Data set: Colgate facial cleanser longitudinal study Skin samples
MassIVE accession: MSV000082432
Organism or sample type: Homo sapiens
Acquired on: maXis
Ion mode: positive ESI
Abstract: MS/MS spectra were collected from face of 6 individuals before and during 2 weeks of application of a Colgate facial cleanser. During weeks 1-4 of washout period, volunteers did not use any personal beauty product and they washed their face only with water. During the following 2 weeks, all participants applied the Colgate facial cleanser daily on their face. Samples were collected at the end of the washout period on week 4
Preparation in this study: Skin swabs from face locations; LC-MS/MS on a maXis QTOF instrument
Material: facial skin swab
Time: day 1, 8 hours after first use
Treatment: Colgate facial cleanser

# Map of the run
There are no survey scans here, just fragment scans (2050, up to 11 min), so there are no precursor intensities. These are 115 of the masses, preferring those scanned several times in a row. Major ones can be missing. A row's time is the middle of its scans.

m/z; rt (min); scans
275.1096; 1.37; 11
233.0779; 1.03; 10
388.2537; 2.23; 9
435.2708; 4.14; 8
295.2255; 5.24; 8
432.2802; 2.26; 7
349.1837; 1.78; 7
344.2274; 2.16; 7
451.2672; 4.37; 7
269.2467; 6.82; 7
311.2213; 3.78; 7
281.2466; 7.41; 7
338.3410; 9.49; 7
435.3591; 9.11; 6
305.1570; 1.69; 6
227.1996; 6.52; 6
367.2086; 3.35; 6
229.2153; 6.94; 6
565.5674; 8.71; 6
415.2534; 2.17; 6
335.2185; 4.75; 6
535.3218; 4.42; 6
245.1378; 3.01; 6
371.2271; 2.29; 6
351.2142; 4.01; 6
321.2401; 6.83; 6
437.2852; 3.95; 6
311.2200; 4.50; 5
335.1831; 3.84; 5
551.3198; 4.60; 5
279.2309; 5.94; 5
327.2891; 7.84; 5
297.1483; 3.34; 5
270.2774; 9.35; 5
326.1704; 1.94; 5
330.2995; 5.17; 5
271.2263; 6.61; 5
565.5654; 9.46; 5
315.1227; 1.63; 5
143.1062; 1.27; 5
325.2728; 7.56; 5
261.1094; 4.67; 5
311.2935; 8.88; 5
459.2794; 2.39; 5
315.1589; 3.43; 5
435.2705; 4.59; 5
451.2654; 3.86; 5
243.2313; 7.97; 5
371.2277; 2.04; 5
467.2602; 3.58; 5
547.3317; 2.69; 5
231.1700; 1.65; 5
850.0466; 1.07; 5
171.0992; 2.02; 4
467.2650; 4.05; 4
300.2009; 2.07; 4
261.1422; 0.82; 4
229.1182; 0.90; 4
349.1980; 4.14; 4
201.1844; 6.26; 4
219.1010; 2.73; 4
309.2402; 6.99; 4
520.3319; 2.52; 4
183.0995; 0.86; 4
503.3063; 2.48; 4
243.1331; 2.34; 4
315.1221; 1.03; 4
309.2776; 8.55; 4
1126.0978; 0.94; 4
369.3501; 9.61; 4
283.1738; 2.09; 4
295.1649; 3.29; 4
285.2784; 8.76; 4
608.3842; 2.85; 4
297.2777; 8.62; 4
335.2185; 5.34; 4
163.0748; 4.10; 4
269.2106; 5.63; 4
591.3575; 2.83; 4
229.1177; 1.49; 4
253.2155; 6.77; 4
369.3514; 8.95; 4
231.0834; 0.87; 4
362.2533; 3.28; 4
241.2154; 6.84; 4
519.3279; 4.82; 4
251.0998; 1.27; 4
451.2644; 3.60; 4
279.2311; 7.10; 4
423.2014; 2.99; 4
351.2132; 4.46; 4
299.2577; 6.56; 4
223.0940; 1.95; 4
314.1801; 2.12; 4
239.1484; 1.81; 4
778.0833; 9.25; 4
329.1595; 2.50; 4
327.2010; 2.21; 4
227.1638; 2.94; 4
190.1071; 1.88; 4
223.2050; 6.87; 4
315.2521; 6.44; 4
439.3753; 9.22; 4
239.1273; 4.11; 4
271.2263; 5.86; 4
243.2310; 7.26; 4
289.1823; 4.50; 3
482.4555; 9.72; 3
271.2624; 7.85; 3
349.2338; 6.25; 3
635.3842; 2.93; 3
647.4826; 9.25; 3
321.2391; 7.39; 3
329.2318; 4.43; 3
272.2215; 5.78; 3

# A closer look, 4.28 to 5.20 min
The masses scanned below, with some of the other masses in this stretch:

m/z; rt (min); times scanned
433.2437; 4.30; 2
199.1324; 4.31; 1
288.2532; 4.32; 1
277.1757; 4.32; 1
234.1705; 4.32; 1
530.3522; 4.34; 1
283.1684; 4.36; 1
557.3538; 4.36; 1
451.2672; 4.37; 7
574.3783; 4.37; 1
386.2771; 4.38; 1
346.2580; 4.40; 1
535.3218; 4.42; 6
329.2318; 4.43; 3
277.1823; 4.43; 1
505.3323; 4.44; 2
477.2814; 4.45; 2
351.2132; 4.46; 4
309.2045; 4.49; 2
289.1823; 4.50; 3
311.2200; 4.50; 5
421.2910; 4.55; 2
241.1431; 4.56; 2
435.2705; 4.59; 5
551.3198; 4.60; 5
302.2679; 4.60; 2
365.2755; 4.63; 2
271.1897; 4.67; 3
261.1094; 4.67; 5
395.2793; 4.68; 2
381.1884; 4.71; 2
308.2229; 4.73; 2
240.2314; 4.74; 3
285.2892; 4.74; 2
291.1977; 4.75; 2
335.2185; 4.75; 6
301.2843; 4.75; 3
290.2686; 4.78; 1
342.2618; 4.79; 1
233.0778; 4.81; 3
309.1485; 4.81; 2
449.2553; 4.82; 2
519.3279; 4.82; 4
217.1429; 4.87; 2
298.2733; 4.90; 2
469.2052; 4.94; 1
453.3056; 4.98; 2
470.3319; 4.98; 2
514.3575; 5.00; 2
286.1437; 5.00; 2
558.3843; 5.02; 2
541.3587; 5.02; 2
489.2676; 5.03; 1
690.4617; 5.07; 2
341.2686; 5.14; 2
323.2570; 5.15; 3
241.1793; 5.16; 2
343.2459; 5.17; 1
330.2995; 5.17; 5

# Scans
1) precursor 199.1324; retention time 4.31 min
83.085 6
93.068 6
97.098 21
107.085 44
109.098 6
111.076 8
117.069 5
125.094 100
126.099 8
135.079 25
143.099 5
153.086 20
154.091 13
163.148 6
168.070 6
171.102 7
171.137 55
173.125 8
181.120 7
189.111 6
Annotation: The ion is C11H19O3+. This scan alone may not settle the call. Much of the strong signal is not assigned to this ion.

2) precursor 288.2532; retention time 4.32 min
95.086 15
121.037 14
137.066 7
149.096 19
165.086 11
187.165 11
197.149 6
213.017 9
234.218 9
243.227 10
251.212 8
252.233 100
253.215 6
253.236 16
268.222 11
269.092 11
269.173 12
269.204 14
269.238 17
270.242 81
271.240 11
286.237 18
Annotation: Best ion formula, uncertain: C16H34NO3+.

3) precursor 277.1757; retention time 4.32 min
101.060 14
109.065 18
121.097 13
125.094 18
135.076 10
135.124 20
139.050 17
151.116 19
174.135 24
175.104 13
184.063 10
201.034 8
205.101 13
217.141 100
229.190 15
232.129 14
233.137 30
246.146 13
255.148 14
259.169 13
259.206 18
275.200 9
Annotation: By mass alone: 101.060 C5H9O2+.

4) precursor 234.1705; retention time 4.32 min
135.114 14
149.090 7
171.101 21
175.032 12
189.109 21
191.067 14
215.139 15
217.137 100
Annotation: Best ion formula, uncertain: C11H24NO4+. This scan alone may not settle the call. Much of the strong signal is not assigned to this ion.

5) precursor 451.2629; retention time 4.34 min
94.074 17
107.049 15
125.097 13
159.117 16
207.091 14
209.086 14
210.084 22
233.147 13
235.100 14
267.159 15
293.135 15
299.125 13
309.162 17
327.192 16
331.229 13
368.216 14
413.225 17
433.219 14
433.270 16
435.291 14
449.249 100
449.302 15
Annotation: By mass alone: 159.117 C12H15+, 107.049 C7H7O+.

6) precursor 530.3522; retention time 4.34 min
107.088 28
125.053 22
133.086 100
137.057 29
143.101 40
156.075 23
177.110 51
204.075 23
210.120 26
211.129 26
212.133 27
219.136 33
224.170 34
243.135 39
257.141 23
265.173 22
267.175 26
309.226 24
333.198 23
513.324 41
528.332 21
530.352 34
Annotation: Best ion formula, uncertain: C24H52NO11+. This scan alone may not settle the call. Much of the strong signal is not assigned to this ion.

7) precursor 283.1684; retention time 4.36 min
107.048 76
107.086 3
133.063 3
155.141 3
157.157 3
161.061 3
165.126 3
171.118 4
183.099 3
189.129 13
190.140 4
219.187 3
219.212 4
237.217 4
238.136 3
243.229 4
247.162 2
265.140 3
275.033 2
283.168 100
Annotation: Ion C19H23O2+, likely [M+H]+ of C19H22O2; structure open. Confidence 0.71.
Assigned peaks: 107.048: C7H7O+ (loss of C12H16O); 133.063: C9H9O+ (loss of C10H14O); 165.126: C11H17O+ (loss of C8H6O); 283.168: precursor

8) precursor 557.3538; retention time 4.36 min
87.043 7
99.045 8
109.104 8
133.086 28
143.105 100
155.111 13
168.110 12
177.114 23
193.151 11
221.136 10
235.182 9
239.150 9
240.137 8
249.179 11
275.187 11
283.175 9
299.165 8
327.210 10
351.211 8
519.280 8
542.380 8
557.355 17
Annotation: By mass alone: 133.086 C6H13O3+, 87.043 C4H7O2+. Commonly read as 133.086 (polyethylene glycol unit), though other structures fit.

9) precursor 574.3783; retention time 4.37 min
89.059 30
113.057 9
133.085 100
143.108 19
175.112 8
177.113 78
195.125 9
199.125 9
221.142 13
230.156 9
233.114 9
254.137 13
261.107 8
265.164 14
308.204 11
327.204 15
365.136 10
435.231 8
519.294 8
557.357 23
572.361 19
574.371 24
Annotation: Best ion formula, uncertain: C26H56NO12+. Confidence 0.58.
Assigned peaks: 89.059: C4H9O2+; 133.085: C6H13O3+; 177.113: C11H15NO+•; 254.137: C13H20NO4+; 265.164: C12H25O6+; 308.204: C14H30NO6+

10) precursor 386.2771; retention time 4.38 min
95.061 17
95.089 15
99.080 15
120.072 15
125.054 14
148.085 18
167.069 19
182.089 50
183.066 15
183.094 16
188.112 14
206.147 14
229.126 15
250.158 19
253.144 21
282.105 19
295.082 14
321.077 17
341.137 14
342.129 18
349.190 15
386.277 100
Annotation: Best ion formula, uncertain: C23H36N3O2+. This scan alone may not settle the call. Much of the strong signal is not assigned to this ion.

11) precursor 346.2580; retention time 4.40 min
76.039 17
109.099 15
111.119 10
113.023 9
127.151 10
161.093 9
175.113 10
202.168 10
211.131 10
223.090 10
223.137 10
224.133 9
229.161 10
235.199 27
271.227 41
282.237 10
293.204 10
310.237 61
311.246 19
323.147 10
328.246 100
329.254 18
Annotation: The ion is C18H36NO5+. Confidence 0.92.
Assigned peaks: 76.039: C2H6NO2+; 113.023: C5H5O3+; 271.227: C16H31O3+ (loss of C2H5NO2); 310.237: C18H32NO3+ (loss of 2 H2O); 328.246: C18H34NO4+ (loss of H2O)
Structure candidates for C18H35NO5 [M+H]+, most likely first: Broussonetine C, O=C(CCCO)CCCCCCCCCC1NC(CO)C(O)C1O, p=20%; Broussonetine D, O=C(CCCCO)CCCCCCCCC1NC(CO)C(O)C1O, p=13%; not listed, p=67%

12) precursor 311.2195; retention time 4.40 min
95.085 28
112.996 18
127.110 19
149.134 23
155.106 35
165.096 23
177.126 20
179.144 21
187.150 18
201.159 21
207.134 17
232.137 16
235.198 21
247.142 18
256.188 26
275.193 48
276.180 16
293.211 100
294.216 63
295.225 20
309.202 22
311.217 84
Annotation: By mass alone: 155.106 C9H15O2+, 95.085 C7H11+.

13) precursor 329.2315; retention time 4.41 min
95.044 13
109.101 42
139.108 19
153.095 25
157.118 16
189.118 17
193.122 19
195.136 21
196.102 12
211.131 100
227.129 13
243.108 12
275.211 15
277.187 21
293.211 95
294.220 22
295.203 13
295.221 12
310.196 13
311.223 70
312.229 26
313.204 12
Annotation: Ion C18H33O5+, likely [M+H]+ of C18H32O5; structure open.

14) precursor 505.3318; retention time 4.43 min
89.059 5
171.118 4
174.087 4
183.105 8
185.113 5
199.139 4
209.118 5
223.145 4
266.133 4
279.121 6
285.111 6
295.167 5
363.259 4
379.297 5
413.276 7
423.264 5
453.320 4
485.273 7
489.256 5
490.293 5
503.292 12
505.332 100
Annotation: Best ion formula, uncertain: C24H50NaO9+. Another ion of the same compound would help confirm this.

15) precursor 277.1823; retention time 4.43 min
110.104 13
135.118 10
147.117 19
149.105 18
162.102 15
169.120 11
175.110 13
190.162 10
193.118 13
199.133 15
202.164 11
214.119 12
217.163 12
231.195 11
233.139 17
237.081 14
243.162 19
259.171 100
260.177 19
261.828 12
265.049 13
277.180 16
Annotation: Best ion formula, uncertain: C14H29O3S+.

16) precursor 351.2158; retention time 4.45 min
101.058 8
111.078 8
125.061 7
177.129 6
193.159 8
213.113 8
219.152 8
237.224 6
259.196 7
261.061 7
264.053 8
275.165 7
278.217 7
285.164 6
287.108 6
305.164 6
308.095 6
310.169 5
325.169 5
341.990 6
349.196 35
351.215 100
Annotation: Comes out with scan 13, and together they fit one molecule, C18H32O5, as [M+H]+ there and [M+Na]+ here. From this scan alone: Best ion formula, uncertain: C20H31O5+. This scan alone may not settle the call.

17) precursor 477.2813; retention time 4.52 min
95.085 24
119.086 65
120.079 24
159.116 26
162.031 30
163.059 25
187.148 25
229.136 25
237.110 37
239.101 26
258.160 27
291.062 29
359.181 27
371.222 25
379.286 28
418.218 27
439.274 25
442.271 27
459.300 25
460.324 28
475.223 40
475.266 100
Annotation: By mass alone: 159.116 C12H15+, 95.085 C7H11+.

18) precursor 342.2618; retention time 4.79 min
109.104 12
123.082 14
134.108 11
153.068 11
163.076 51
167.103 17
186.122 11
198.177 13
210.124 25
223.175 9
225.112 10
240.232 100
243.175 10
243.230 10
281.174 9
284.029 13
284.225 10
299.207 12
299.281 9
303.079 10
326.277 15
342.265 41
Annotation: Best ion formula, uncertain: C19H36NO4+. This scan alone may not settle the call.

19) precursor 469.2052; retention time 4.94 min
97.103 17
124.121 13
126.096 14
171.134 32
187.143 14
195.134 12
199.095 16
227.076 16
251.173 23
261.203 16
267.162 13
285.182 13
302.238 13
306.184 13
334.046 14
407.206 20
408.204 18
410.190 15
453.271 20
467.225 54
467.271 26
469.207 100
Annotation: No annotation.

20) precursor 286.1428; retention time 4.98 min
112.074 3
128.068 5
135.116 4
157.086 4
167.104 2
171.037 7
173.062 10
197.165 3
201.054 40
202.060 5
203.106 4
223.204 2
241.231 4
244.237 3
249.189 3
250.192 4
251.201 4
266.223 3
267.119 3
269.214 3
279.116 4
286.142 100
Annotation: The ion is C17H20NO3+. Confidence 0.99.
Assigned peaks: 135.116: C10H15+ (loss of C7H5NO3); 157.086: C8H13O3+ (loss of C9H7N); 201.054: C12H9O3+ (loss of C5H11N); 203.106: C13H15O2+ (loss of C4H5NO); 286.142: precursor

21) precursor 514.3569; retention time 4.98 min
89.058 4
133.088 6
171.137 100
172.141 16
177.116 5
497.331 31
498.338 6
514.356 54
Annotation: Ion C24H52NO10+, likely [M+NH4]+ of C24H48O10; structure open. Confidence 0.95. Class: Fatty Acyls.
Assigned peaks: 171.137: C10H19O2+; 497.331: C24H49O10+ (loss of NH3); 514.356: precursor
Structure candidates for C24H48O10 [M+NH4]+, most likely first: CCCCCCCC(=O)OCCOCCOCCOCCOCCOCCOCCOCCO, p=42%; CCCCC(CC)C(=O)OCCOCCOCCOCCOCCOCCOCCOCCO, p=23%; not listed, p=35%

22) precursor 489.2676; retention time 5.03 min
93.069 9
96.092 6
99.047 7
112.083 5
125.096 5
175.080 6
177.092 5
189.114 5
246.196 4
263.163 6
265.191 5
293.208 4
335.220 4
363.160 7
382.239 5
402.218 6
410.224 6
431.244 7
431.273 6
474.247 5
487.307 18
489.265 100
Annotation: By mass alone: 125.096 C8H13O+, 93.069 C7H9+.

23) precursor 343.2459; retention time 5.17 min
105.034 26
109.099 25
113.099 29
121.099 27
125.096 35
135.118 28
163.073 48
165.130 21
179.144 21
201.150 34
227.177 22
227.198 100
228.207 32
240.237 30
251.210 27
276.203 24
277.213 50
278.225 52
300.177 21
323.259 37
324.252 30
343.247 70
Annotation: Best ion formula, uncertain: C19H35O5+. This scan alone may not settle the call. Much of the strong signal is not assigned to this ion.

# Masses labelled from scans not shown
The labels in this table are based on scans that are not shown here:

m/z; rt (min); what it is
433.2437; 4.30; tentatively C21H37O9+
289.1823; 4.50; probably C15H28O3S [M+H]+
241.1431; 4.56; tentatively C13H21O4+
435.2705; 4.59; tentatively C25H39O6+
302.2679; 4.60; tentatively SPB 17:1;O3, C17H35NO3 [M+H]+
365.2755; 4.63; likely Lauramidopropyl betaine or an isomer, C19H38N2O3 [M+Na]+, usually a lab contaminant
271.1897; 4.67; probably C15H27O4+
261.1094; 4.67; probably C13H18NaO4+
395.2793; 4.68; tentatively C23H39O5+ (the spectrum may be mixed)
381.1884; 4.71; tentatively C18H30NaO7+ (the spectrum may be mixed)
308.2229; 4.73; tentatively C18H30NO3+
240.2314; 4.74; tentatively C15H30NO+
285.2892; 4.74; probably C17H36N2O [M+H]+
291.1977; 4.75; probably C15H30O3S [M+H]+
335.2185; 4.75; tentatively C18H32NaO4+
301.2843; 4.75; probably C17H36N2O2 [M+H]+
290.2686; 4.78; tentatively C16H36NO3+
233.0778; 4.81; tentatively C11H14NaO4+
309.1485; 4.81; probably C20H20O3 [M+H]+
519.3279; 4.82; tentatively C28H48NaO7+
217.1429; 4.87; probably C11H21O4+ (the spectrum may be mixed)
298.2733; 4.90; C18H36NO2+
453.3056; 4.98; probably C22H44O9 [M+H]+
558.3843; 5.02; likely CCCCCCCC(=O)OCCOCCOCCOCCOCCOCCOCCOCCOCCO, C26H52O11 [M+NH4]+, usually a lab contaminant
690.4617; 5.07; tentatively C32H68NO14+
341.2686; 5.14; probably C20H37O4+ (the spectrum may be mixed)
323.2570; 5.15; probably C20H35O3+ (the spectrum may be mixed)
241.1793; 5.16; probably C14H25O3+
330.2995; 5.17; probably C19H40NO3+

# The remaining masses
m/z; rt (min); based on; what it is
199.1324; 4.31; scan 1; probably C11H19O3+ (the spectrum may be mixed)
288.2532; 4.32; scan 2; tentatively C16H34NO3+
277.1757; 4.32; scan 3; unknown
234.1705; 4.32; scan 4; tentatively C11H24NO4+ (the spectrum may be mixed)
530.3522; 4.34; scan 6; tentatively C24H52NO11+ (the spectrum may be mixed)
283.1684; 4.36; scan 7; probably C19H22O2 [M+H]+
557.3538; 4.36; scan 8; unknown
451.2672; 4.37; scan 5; unknown
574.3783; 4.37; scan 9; tentatively C26H56NO12+
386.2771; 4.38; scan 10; tentatively C23H36N3O2+ (the spectrum may be mixed)
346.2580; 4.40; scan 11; C18H36NO5+
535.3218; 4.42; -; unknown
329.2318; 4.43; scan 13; probably C18H32O5 [M+H]+
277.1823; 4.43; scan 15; tentatively C14H29O3S+
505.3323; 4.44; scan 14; tentatively C24H50NaO9+
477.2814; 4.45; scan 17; unknown
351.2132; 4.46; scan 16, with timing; tentatively C20H31O5+, though it may just be [M+Na]+ of the molecule that gives 329.2318 (C18H32O5)
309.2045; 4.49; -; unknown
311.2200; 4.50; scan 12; unknown
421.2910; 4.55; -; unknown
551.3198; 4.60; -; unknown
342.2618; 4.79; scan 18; tentatively C19H36NO4+
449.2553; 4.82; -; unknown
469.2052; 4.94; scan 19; unknown
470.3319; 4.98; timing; probably [M+NH4]+ of the molecule that gives 453.3056 (C22H44O9)
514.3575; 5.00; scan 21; probably C24H48O10 [M+NH4]+
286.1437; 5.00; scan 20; C17H20NO3+
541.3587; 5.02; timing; probably [M+H]+ of the molecule that gives 558.3843 (likely CCCCCCCC(=O)OCCOCCOCCOCCOCCOCCOCCOCCOCCO), usually a lab contaminant
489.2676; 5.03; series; probably an ethoxylated polymer, one of a series with steps of C2H4O
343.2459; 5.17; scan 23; tentatively C19H35O5+ (the spectrum may be mixed)

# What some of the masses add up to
- At 4.98 min, 2 masses probably come from one molecule, C22H44O9: 453.3056 [M+H]+ and 470.3319 [M+NH4]+.
- At 5.02 min, 2 masses probably come from one molecule, likely CCCCCCCC(=O)OCCOCCOCCOCCOCCOCCOCCOCCOCCO (C26H52O11), usually a lab contaminant: 558.3843 [M+NH4]+ and 541.3587 [M+H]+.